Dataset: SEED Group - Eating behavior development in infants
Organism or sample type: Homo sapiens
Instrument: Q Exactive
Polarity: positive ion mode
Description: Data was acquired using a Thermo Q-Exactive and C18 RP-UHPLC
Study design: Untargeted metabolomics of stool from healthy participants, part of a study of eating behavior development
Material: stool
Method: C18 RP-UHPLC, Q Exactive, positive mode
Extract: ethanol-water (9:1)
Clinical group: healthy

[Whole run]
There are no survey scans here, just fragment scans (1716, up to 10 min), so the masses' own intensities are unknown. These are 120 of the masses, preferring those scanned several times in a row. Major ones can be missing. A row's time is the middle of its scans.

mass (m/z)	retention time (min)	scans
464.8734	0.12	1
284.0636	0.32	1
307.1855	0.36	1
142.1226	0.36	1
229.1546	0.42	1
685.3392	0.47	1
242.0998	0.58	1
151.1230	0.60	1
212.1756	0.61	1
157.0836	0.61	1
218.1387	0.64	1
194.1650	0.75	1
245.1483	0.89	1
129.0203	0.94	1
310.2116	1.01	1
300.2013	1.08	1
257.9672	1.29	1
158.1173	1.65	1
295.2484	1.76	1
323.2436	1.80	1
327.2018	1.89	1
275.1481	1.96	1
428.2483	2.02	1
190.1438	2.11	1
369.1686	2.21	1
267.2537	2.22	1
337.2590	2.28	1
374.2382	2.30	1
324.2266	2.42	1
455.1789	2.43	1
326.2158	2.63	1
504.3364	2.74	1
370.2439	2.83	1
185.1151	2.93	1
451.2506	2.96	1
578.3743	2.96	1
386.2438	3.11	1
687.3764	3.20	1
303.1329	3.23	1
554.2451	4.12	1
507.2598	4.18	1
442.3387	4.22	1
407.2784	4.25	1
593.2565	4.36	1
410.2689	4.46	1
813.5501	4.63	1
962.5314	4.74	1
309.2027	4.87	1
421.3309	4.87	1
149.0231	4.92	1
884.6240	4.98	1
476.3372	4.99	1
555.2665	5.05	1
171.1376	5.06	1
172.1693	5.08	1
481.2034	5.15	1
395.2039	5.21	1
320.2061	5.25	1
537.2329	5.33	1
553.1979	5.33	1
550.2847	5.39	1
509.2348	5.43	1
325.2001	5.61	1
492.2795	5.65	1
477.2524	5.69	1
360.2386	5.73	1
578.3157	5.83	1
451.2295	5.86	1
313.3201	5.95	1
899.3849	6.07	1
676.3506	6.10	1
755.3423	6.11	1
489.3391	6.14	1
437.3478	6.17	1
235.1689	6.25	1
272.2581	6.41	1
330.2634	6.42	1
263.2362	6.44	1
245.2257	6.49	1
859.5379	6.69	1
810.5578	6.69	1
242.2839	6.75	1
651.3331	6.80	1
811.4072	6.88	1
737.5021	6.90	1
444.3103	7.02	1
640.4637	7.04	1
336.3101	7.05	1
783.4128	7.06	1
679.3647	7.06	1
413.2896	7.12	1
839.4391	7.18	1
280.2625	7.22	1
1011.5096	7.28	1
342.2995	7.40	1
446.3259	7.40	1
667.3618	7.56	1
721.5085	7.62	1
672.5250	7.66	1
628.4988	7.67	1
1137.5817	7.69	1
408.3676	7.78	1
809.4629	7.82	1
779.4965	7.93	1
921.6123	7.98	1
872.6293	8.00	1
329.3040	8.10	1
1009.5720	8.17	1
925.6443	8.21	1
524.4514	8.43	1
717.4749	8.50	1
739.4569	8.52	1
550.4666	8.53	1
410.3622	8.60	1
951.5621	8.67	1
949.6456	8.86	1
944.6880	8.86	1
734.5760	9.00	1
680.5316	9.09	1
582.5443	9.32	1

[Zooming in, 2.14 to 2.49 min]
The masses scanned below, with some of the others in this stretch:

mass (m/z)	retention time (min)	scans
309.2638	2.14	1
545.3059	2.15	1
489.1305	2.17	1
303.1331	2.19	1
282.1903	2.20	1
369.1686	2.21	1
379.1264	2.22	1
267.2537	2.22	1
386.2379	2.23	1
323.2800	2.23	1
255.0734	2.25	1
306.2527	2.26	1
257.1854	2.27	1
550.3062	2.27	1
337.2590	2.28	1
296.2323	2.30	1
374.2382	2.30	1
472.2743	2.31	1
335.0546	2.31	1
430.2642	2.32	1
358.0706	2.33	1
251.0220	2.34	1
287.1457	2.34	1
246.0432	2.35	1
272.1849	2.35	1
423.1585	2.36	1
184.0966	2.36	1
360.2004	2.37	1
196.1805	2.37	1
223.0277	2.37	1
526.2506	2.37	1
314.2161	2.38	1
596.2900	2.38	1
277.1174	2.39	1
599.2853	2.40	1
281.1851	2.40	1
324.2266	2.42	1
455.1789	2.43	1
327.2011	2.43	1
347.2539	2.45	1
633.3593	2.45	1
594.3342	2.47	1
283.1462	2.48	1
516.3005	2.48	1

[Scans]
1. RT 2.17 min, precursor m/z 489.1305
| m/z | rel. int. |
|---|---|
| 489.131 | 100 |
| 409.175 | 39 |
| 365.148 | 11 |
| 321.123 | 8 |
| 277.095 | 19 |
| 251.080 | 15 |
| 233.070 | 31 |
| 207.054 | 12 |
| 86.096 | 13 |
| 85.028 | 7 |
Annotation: Mass differences fit SO3 to 409.175. By mass alone: 86.096 C5H12N+, 85.028 C4H5O2+. Often a marker: 86.096 (leucine or isoleucine immonium); isomers are possible. Formula: undetermined. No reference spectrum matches.

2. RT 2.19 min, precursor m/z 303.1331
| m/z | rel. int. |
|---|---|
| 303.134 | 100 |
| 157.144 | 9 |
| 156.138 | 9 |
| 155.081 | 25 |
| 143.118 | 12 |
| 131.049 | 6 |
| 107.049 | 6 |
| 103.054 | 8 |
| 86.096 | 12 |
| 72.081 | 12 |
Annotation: Tentative composition C16H19N2O4+. This spectrum alone may not be enough to confirm it. (p = 0.50).
Fragment ions:
- m/z 303.134 C16H19N2O4+ precursor
- m/z 155.081 C7H11N2O2+
- m/z 131.049 C9H7O+
- m/z 107.049 C7H7O+
- m/z 103.054 C8H7+
- m/z 86.096 C5H12N+
- m/z 72.081 C4H10N+

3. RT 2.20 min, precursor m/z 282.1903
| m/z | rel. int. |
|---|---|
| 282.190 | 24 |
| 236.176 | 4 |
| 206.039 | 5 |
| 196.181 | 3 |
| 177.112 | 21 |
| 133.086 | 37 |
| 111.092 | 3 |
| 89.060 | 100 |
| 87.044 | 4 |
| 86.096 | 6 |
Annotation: Likely 18-Crown-6, C1COCCOCCOCCOCCOCCO1 (C12H24O6, [M+NH4]+). (p = 0.78).
Fragment ions:
- m/z 282.190 C12H28NO6+ precursor
- m/z 177.112 C8H17O4+
- m/z 89.060 C4H9O2+
Ranked candidates for C12H24O6 [M+NH4]+:
- 18-Crown-6, C1COCCOCCOCCOCCOCCO1 0.78
- other 0.22

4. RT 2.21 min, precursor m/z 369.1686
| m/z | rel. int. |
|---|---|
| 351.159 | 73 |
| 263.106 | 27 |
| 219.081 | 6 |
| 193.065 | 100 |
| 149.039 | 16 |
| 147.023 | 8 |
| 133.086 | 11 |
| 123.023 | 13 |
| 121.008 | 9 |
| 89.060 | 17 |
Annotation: Mass differences fit H2O to 351.159. By mass alone: 89.060 C4H9O2+. Often a marker: 89.060 (polyethylene glycol unit); isomers are possible. Tentative formulas, best first: C16H26N4O4P+, score 0.09. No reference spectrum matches.

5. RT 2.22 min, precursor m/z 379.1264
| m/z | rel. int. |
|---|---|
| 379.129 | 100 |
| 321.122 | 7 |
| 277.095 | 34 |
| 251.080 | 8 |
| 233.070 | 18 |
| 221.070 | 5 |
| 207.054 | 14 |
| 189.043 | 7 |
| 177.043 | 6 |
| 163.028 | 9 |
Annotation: Likely metal adduct ion. (p = 0.53)

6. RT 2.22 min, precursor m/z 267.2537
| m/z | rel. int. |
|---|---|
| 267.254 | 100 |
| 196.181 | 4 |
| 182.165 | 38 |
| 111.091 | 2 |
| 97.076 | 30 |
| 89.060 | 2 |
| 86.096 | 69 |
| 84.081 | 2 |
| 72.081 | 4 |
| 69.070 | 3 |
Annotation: C15H31N4+; most likely C15H30N4 as [M+H]+. No structure assigned. (p = 0.76).
Fragment ions:
- m/z 267.254 C15H31N4+ precursor
- m/z 196.181 C11H22N3+ (loss of C4H9N)
- m/z 182.165 C10H20N3+ (loss of C5H11N)
- m/z 97.076 C5H9N2+
- m/z 86.096 C5H12N+
- m/z 72.081 C4H10N+
- m/z 69.070 C5H9+

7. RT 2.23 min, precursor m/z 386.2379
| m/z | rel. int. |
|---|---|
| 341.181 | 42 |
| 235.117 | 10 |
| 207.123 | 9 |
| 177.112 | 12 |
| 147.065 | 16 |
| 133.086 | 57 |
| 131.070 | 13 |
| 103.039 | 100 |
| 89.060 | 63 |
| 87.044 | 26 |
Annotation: C16H36NO9+; most likely C16H32O9 as [M+NH4]+. No structure assigned. (p = 0.97).
Fragment ions:
- m/z 341.181 C14H29O9+ (loss of C2H7N)
- m/z 207.123 C9H19O5+
- m/z 177.112 C8H17O4+
- m/z 147.065 C6H11O4+
- m/z 131.070 C6H11O3+
- m/z 103.039 C4H7O3+
- m/z 89.060 C4H9O2+
- m/z 87.044 C4H7O2+
Ranked candidates for C16H32O9 [M+NH4]+:
- CCOC(=O)COCCOCCOCCOCCOCCOCCO 0.14
- other 0.86

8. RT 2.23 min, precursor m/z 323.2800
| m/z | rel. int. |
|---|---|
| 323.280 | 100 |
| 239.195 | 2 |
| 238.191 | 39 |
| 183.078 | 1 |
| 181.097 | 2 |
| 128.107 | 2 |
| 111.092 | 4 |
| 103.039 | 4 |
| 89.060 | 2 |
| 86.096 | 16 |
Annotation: Tentative composition C18H35N4O+. (p = 0.53).
Fragment ions:
- m/z 323.280 C18H35N4O+ precursor
- m/z 238.191 C13H24N3O+ (loss of C5H11N)
- m/z 128.107 C7H14NO+
- m/z 111.092 C6H11N2+
- m/z 86.096 C5H12N+

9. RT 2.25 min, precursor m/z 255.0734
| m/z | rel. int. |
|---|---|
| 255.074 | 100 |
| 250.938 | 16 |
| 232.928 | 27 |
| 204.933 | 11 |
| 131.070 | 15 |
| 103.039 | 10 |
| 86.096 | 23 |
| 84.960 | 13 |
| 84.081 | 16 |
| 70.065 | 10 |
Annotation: By mass alone: 131.070 C6H11O3+, 103.039 C4H7O3+, 86.096 C5H12N+, 84.081 C5H10N+, 70.065 C4H8N+. Often a marker: 86.096 (leucine or isoleucine immonium), 84.081 (lysine or pipecolate immonium), 70.065 (proline immonium); isomers are possible. Formula: undetermined. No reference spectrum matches.

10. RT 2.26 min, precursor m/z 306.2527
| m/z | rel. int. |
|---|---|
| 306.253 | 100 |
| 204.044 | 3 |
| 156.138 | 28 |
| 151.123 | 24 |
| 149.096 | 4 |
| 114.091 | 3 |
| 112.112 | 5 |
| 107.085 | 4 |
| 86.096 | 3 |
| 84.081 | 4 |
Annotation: By mass alone: 156.138 C9H18NO+, 151.123 C9H15N2+, 149.096 C10H13O+, 114.091 C6H12NO+, 112.112 C7H14N+, 107.085 C8H11+, 86.096 C5H12N+, 84.081 C5H10N+. Often a marker: 84.081 (lysine or pipecolate immonium); isomers are possible. Tentative formulas, best first: C18H32N3O+, score 0.28. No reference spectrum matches.

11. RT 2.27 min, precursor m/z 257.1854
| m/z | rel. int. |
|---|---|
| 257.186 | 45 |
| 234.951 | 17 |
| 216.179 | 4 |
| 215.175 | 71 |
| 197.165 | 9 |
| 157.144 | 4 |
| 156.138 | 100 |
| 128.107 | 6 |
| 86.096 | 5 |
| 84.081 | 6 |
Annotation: The ion is C13H25N2O3+. (p = 0.99).
Fragment ions:
- m/z 257.186 C13H25N2O3+ precursor
- m/z 215.175 C11H23N2O2+ (loss of C2H2O)
- m/z 197.165 C11H21N2O+ (loss of C2H4O2)
- m/z 156.138 C9H18NO+
- m/z 128.107 C7H14NO+
- m/z 86.096 C5H12N+
- m/z 84.081 C5H10N+

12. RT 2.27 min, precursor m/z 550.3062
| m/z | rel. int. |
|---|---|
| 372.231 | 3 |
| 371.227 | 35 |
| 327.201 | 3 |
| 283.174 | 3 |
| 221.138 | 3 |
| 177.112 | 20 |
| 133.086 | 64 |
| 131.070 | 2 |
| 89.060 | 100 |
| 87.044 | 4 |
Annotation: C22H48NO14+; most likely C22H44O14 as [M+NH4]+. No structure assigned. (p = 0.99). Likely class: Organooxygen compounds.
Fragment ions:
- m/z 371.227 C16H35O9+
- m/z 177.112 C8H17O4+
- m/z 89.060 C4H9O2+
Ranked candidates for C22H44O14 [M+NH4]+:
- OCCOCCOCCOCCOCCOCCOCCOCCOC1OC(CO)C(O)C(O)C1O (in silico) 0.20
- other 0.80

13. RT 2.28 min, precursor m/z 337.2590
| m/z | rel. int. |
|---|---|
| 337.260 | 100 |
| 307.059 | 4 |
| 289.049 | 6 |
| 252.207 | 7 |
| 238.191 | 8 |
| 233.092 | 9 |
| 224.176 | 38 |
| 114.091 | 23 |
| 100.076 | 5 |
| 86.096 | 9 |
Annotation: C18H33N4O2+; most likely C18H32N4O2 as [M+H]+. No structure assigned. (p = 0.78).
Fragment ions:
- m/z 337.260 C18H33N4O2+ precursor
- m/z 252.207 C14H26N3O+ (loss of C4H7NO)
- m/z 238.191 C13H24N3O+ (loss of C5H9NO)
- m/z 224.176 C12H22N3O+
- m/z 114.091 C6H12NO+
- m/z 100.076 C5H10NO+
- m/z 86.096 C5H12N+

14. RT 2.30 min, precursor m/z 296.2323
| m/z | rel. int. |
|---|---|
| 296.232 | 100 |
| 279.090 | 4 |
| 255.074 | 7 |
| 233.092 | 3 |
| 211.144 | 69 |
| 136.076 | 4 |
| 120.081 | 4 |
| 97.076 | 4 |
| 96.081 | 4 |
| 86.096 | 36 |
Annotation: By mass alone: 136.076 C8H10NO+, 120.081 C8H10N+, 97.076 C5H9N2+, 96.081 C6H10N+, 86.096 C5H12N+. Often a marker: 86.096 (leucine or isoleucine immonium); isomers are possible. Tentative formulas, best first: C16H30N3O2+, score 0.21. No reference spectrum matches.

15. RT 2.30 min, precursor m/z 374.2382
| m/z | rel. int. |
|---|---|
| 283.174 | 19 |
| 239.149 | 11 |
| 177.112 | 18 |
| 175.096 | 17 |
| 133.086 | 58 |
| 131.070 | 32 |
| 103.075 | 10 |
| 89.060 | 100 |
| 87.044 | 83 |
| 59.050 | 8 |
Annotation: C15H36NO9+; most likely C15H32O9 as [M+NH4]+. No structure assigned. (p = 0.93). Likely class: Organooxygen compounds.
Fragment ions:
- m/z 283.174 C12H27O7+ (loss of C3H9NO2)
- m/z 239.149 C10H23O6+
- m/z 177.112 C8H17O4+
- m/z 175.096 C8H15O4+
- m/z 131.070 C6H11O3+
- m/z 103.075 C5H11O2+
- m/z 89.060 C4H9O2+
- m/z 87.044 C4H7O2+
- m/z 59.050 C3H7O+
Ranked candidates for C15H32O9 [M+NH4]+:
- OCCOCCOCCOCCOCCOCCOCC(O)CO 0.16
- other 0.84

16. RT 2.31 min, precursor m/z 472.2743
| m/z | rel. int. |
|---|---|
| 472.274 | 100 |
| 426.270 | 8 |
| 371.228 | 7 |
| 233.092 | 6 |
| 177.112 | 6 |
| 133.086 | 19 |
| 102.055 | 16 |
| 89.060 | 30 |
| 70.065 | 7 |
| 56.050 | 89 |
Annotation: C21H38N5O7+; most likely C21H37N5O7 as [M+H]+. No structure assigned. This scan alone may not settle the call. (p = 0.88).
Fragment ions:
- m/z 472.274 C21H38N5O7+ precursor
- m/z 426.270 C20H36N5O5+ (loss of CH2O2)
- m/z 371.228 C17H31N4O5+
- m/z 233.092 C12H13N2O3+
- m/z 177.112 C8H17O4+
- m/z 102.055 C4H8NO2+
- m/z 89.060 C4H9O2+
- m/z 70.065 C4H8N+
- m/z 56.050 C3H6N+

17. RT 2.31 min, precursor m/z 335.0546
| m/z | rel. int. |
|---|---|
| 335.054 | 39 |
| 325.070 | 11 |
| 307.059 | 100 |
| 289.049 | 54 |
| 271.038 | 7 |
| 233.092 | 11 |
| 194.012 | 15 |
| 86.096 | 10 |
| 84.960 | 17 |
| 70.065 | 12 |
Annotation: Mass differences fit CO to 307.059, CH2O2 to 289.049. By mass alone: 86.096 C5H12N+, 70.065 C4H8N+. Tentative formulas, best first: C11H15N2O8S+, score 0.29. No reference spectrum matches.

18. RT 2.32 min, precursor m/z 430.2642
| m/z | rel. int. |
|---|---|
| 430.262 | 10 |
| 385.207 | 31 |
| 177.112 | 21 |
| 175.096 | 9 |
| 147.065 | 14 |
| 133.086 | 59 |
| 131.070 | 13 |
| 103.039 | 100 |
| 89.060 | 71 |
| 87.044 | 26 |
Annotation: C18H40NO10+; most likely C18H36O10 as [M+NH4]+. No structure assigned. (p = 0.94).
Fragment ions:
- m/z 430.262 C18H40NO10+ precursor
- m/z 385.207 C16H33O10+ (loss of C2H7N)
- m/z 177.112 C8H17O4+
- m/z 175.096 C8H15O4+
- m/z 147.065 C6H11O4+
- m/z 131.070 C6H11O3+
- m/z 103.039 C4H7O3+
- m/z 89.060 C4H9O2+
- m/z 87.044 C4H7O2+
Ranked candidates for C18H36O10 [M+NH4]+:
- CCOC(=O)COCCOCCOCCOCCOCCOCCOCCO 0.35
- COC(=O)CCOCCOCCOCCOCCOCCOCCOCCO 0.13
- other 0.52

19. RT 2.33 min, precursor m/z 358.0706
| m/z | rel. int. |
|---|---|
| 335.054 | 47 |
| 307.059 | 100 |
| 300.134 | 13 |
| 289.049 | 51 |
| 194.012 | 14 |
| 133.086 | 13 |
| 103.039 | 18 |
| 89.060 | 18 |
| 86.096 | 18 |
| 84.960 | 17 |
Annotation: By mass alone: 103.039 C4H7O3+, 89.060 C4H9O2+, 86.096 C5H12N+. Often a marker: 89.060 (polyethylene glycol unit), 86.096 (leucine or isoleucine immonium); isomers are possible. Formula: undetermined. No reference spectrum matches.

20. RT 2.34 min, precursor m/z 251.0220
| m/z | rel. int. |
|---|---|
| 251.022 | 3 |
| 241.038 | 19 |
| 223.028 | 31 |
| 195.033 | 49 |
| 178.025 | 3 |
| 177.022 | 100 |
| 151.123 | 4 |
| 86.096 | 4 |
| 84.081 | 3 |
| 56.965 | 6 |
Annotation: Probably not a sample metabolite as such: calcium adduct ion, CaC10H11O5+. (p = 0.95)

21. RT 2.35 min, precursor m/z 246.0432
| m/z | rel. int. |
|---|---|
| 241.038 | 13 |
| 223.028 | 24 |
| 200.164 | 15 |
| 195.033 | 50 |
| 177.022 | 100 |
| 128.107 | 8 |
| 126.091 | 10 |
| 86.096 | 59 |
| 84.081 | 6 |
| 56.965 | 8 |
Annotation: Probably not a sample metabolite as such: calcium adduct ion, CaC11H12NO3+. (p = 0.63)

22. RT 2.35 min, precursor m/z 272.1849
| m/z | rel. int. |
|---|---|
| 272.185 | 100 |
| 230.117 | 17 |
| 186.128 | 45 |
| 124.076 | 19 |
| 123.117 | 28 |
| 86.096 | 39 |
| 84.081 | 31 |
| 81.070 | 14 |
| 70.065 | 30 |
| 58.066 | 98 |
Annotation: Tentative composition C14H26NO4+. This scan alone may not settle the call. (p = 0.72).
Fragment ions:
- m/z 272.185 C14H26NO4+ precursor
- m/z 186.128 C13H16N+
- m/z 124.076 C7H10NO+
- m/z 123.117 C9H15+
- m/z 86.096 C5H12N+
- m/z 84.081 C5H10N+
- m/z 81.070 C6H9+
- m/z 70.065 C4H8N+
- m/z 58.066 C3H8N+
Ranked candidates for C14H25NO4 [M+H]+:
- CC1(C)CC(OC(=O)CCCC(=O)O)CC(C)(C)N1 0.29
- COC(=O)CCC(=O)OC1CC(C)(C)NC(C)(C)C1 0.05
- other 0.66

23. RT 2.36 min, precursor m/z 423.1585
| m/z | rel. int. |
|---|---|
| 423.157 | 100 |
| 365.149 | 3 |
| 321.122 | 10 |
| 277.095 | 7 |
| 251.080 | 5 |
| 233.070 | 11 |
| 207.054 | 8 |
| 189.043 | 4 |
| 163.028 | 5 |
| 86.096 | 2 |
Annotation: By mass alone: 86.096 C5H12N+. Often a marker: 86.096 (leucine or isoleucine immonium); isomers are possible. Formula: undetermined. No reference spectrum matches.

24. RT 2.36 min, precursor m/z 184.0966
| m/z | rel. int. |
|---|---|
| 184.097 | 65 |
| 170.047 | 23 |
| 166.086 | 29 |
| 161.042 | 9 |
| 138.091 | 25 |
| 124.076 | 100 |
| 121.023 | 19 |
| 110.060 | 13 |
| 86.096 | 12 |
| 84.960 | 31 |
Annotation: The ion is C9H14NO3+. (p = 1.00).
Fragment ions:
- m/z 184.097 C9H14NO3+ precursor
- m/z 166.086 C9H12NO2+ (loss of H2O)
- m/z 138.091 C8H12NO+ (loss of CH2O2)
- m/z 124.076 C7H10NO+ (loss of C2H4O2)
- m/z 110.060 C6H8NO+ (loss of C3H6O2)
- m/z 86.096 C5H12N+ (loss of C4H2O3)

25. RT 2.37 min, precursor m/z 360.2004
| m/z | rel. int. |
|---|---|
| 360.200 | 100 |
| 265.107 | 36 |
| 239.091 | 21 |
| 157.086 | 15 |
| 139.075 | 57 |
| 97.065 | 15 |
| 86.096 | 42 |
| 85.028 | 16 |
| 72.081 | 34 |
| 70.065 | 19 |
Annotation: C17H30NO7+; most likely C17H29NO7 as [M+H]+. No structure assigned. This scan alone may not settle the call. (p = 0.84).
Fragment ions:
- m/z 360.200 C17H30NO7+ precursor
- m/z 265.107 C14H17O5+
- m/z 157.086 C8H13O3+
- m/z 139.075 C8H11O2+
- m/z 97.065 C6H9O+
- m/z 86.096 C5H12N+
- m/z 85.028 C4H5O2+
- m/z 72.081 C4H10N+
- m/z 70.065 C4H8N+

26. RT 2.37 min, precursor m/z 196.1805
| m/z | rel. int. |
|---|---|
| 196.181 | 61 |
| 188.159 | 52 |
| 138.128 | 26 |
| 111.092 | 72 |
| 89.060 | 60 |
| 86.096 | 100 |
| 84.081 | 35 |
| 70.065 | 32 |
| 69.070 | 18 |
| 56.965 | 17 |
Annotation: C11H22N3+; most likely C11H21N3 as [M+H]+. No structure assigned. (p = 0.77).
Fragment ions:
- m/z 196.181 C11H22N3+ precursor
- m/z 138.128 C9H16N+ (loss of C2H6N2)
- m/z 111.092 C6H11N2+ (loss of C5H11N)
- m/z 86.096 C5H12N+
- m/z 84.081 C5H10N+
- m/z 70.065 C4H8N+
- m/z 69.070 C5H9+

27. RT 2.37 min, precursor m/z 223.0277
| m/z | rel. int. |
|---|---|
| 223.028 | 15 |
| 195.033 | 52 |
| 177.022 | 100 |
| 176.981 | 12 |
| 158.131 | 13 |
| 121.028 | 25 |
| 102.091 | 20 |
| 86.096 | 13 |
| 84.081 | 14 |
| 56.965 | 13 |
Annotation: Probably not a sample metabolite as such: calcium adduct ion, CaC9H11O4+. (p = 0.56)

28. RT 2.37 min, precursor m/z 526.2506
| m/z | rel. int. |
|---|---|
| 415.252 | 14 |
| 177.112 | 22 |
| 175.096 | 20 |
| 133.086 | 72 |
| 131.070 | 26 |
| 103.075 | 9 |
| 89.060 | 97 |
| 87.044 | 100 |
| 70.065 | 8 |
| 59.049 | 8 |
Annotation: By mass alone: 131.070 C6H11O3+, 103.075 C5H11O2+, 89.060 C4H9O2+, 87.044 C4H7O2+, 70.065 C4H8N+, 59.049 C3H7O+. Often a marker: 89.060 (polyethylene glycol unit); isomers are possible. Tentative formulas, best first: C22H40NO13+, score 0.31. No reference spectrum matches.

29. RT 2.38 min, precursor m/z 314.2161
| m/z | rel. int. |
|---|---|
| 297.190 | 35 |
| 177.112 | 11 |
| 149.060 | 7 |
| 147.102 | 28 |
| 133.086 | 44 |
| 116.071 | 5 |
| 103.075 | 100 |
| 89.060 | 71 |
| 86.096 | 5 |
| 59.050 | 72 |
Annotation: Likely hexaethylene glycol monomethyl ether, COCCOCCOCCOCCOCCOCCO (C13H28O7, [M+NH4]+). (p = 0.78).
Fragment ions:
- m/z 297.190 C13H29O7+ (loss of NH3)
- m/z 149.060 C9H9O2+
- m/z 147.102 C7H15O3+
- m/z 103.075 C5H11O2+
- m/z 89.060 C4H9O2+
- m/z 59.050 C3H7O+
Ranked candidates for C13H28O7 [M+NH4]+:
- hexaethylene glycol monomethyl ether, COCCOCCOCCOCCOCCOCCO 0.78
- other 0.22

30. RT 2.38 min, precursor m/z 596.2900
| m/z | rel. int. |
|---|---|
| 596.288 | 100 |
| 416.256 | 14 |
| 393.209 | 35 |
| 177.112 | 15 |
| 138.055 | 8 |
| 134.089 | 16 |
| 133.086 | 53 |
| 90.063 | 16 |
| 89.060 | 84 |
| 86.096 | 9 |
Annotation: By mass alone: 89.060 C4H9O2+, 86.096 C5H12N+. Often a marker: 89.060 (polyethylene glycol unit); isomers are possible. Formula: undetermined. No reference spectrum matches.

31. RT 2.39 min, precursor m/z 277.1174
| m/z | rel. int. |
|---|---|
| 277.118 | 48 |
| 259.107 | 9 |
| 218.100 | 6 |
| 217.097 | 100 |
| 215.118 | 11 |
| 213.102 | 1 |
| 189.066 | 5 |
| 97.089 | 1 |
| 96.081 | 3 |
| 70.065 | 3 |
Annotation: C14H17N2O4+; most likely C14H16N2O4 as [M+H]+. No structure assigned. (p = 0.91).
Fragment ions:
- m/z 277.118 C14H17N2O4+ precursor
- m/z 259.107 C14H15N2O3+ (loss of H2O)
- m/z 217.097 C12H13N2O2+ (loss of C2H4O2)
- m/z 215.118 C13H15N2O+ (loss of CH2O3)
- m/z 189.066 C10H9N2O2+ (loss of C4H8O2)
Ranked candidates for C14H16N2O4 [M+H]+:
- O=C(O)CC1Nc2c(O)cccc2C(=O)N2CCCC12 (in silico) 0.14
- other 0.86

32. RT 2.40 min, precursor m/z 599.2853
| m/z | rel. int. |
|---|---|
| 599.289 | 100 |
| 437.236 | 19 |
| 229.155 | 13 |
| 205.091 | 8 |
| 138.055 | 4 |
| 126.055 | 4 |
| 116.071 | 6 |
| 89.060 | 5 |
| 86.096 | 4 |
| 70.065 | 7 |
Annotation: By mass alone: 138.055 C7H8NO2+, 126.055 C6H8NO2+, 116.071 C5H10NO2+, 89.060 C4H9O2+, 86.096 C5H12N+, 70.065 C4H8N+. Often a marker: 89.060 (polyethylene glycol unit), 86.096 (leucine or isoleucine immonium), 70.065 (proline immonium); isomers are possible. Formula: undetermined. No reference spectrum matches.

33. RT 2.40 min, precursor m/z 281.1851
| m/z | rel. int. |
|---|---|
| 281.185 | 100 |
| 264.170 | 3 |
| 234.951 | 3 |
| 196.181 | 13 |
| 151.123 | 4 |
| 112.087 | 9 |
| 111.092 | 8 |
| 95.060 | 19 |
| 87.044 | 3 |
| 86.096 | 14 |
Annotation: Tentative composition C15H25N2O3+. (p = 0.53).
Fragment ions:
- m/z 281.185 C15H25N2O3+ precursor
- m/z 151.123 C9H15N2+
- m/z 111.092 C6H11N2+
- m/z 95.060 C5H7N2+
- m/z 87.044 C4H7O2+
- m/z 86.096 C5H12N+

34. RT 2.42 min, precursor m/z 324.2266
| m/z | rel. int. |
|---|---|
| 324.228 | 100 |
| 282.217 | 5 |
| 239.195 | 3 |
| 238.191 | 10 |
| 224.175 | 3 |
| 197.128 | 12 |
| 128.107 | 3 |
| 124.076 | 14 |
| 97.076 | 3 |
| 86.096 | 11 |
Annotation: Mass differences fit C2H2O to 282.217. Tentative formulas, best first: C17H30N3O3+, score 0.74. The first would be C17H29N3O3 as [M+H]+. Assuming C17H30N3O3+: assigned ions: 282.217 C15H28N3O2+, 238.191 C13H24N3O+, 224.175 C12H22N3O+, 197.128 C10H17N2O2+, 128.107 C7H14NO+, 124.076 C7H10NO+, 97.076 C5H9N2+, 86.096 C5H12N+. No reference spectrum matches.

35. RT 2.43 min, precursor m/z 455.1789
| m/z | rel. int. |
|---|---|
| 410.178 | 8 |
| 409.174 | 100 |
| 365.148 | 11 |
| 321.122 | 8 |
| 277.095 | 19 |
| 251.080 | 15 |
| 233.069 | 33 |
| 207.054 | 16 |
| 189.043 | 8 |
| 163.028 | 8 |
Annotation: Likely metal adduct ion. (p = 0.56)

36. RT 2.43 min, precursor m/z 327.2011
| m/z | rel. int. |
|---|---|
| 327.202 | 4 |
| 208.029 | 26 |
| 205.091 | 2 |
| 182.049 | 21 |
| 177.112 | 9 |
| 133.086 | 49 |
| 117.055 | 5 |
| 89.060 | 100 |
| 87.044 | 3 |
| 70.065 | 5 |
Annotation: C14H30O8, seen as [M+H]+; assigned to heptaethylene glycol, OCCOCCOCCOCCOCCOCCOCCO. (p = 0.97).
Fragment ions:
- m/z 327.202 C14H31O8+ precursor
- m/z 177.112 C8H17O4+
- m/z 117.055 C5H9O3+
- m/z 89.060 C4H9O2+
Ranked candidates for C14H30O8 [M+H]+:
- heptaethylene glycol, OCCOCCOCCOCCOCCOCCOCCO 0.97
- other 0.03

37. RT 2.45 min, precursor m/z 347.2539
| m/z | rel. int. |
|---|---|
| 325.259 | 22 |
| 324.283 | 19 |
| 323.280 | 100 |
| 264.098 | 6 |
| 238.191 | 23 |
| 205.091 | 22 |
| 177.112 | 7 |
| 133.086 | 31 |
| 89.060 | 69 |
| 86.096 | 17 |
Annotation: Tentative composition C17H35N2O5+. This ion alone may not settle the call.

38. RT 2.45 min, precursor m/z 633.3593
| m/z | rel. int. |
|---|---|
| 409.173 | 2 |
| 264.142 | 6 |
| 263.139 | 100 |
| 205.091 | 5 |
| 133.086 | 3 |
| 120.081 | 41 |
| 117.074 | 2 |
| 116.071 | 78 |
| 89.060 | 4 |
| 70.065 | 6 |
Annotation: Tentative composition C31H49N6O8+. This spectrum alone may not be enough to confirm it. (p = 0.71).
Fragment ions:
- m/z 263.139 C14H19N2O3+
- m/z 120.081 C8H10N+
- m/z 116.071 C5H10NO2+
- m/z 70.065 C4H8N+

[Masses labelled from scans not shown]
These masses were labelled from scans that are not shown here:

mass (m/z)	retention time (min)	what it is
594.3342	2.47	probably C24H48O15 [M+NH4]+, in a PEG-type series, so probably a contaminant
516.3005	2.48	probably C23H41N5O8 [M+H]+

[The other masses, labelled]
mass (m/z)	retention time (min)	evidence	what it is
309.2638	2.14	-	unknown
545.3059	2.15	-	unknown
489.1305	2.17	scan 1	unknown
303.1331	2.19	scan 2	tentatively C16H19N2O4+
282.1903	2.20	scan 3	likely 18-Crown-6, C12H24O6 [M+NH4]+, usually a lab contaminant
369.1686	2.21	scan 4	unknown
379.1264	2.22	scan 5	probably a metal adduct ion
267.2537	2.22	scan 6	probably C15H30N4 [M+H]+
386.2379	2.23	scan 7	probably C16H32O9 [M+NH4]+
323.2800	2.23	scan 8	tentatively C18H35N4O+
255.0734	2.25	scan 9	unknown
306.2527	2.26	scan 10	unknown
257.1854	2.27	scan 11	C13H25N2O3+
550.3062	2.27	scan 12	probably C22H44O14 [M+NH4]+, in a PEG-type series, so probably a contaminant
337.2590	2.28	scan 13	probably C18H32N4O2 [M+H]+
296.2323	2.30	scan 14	unknown
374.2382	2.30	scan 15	probably C15H32O9 [M+NH4]+, in a PEG-type series, so probably a contaminant
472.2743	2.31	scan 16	probably C21H37N5O7 [M+H]+
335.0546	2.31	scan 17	unknown
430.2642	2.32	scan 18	probably C18H36O10 [M+NH4]+
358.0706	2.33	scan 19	unknown
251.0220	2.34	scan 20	probably a calcium adduct ion
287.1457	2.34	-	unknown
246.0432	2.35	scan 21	probably a calcium adduct ion
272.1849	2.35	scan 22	tentatively C14H26NO4+
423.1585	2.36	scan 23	unknown
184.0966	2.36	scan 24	C9H14NO3+
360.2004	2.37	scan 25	probably C17H29NO7 [M+H]+
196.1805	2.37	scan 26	probably C11H21N3 [M+H]+
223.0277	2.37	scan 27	probably a calcium adduct ion
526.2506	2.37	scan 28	unknown
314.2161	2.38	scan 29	likely hexaethylene glycol monomethyl ether, C13H28O7 [M+NH4]+, usually a lab contaminant
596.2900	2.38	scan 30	unknown
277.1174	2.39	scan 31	probably C14H16N2O4 [M+H]+
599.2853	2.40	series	likely a PEG-type polymer or detergent, in a series 44.026 Da apart in neutral mass
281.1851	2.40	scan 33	tentatively C15H25N2O3+
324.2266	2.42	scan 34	unknown
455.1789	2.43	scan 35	probably a metal adduct ion
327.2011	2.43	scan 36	heptaethylene glycol, C14H30O8 [M+H]+, usually a lab contaminant
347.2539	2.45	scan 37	tentatively C17H35N2O5+
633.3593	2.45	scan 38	tentatively C31H49N6O8+
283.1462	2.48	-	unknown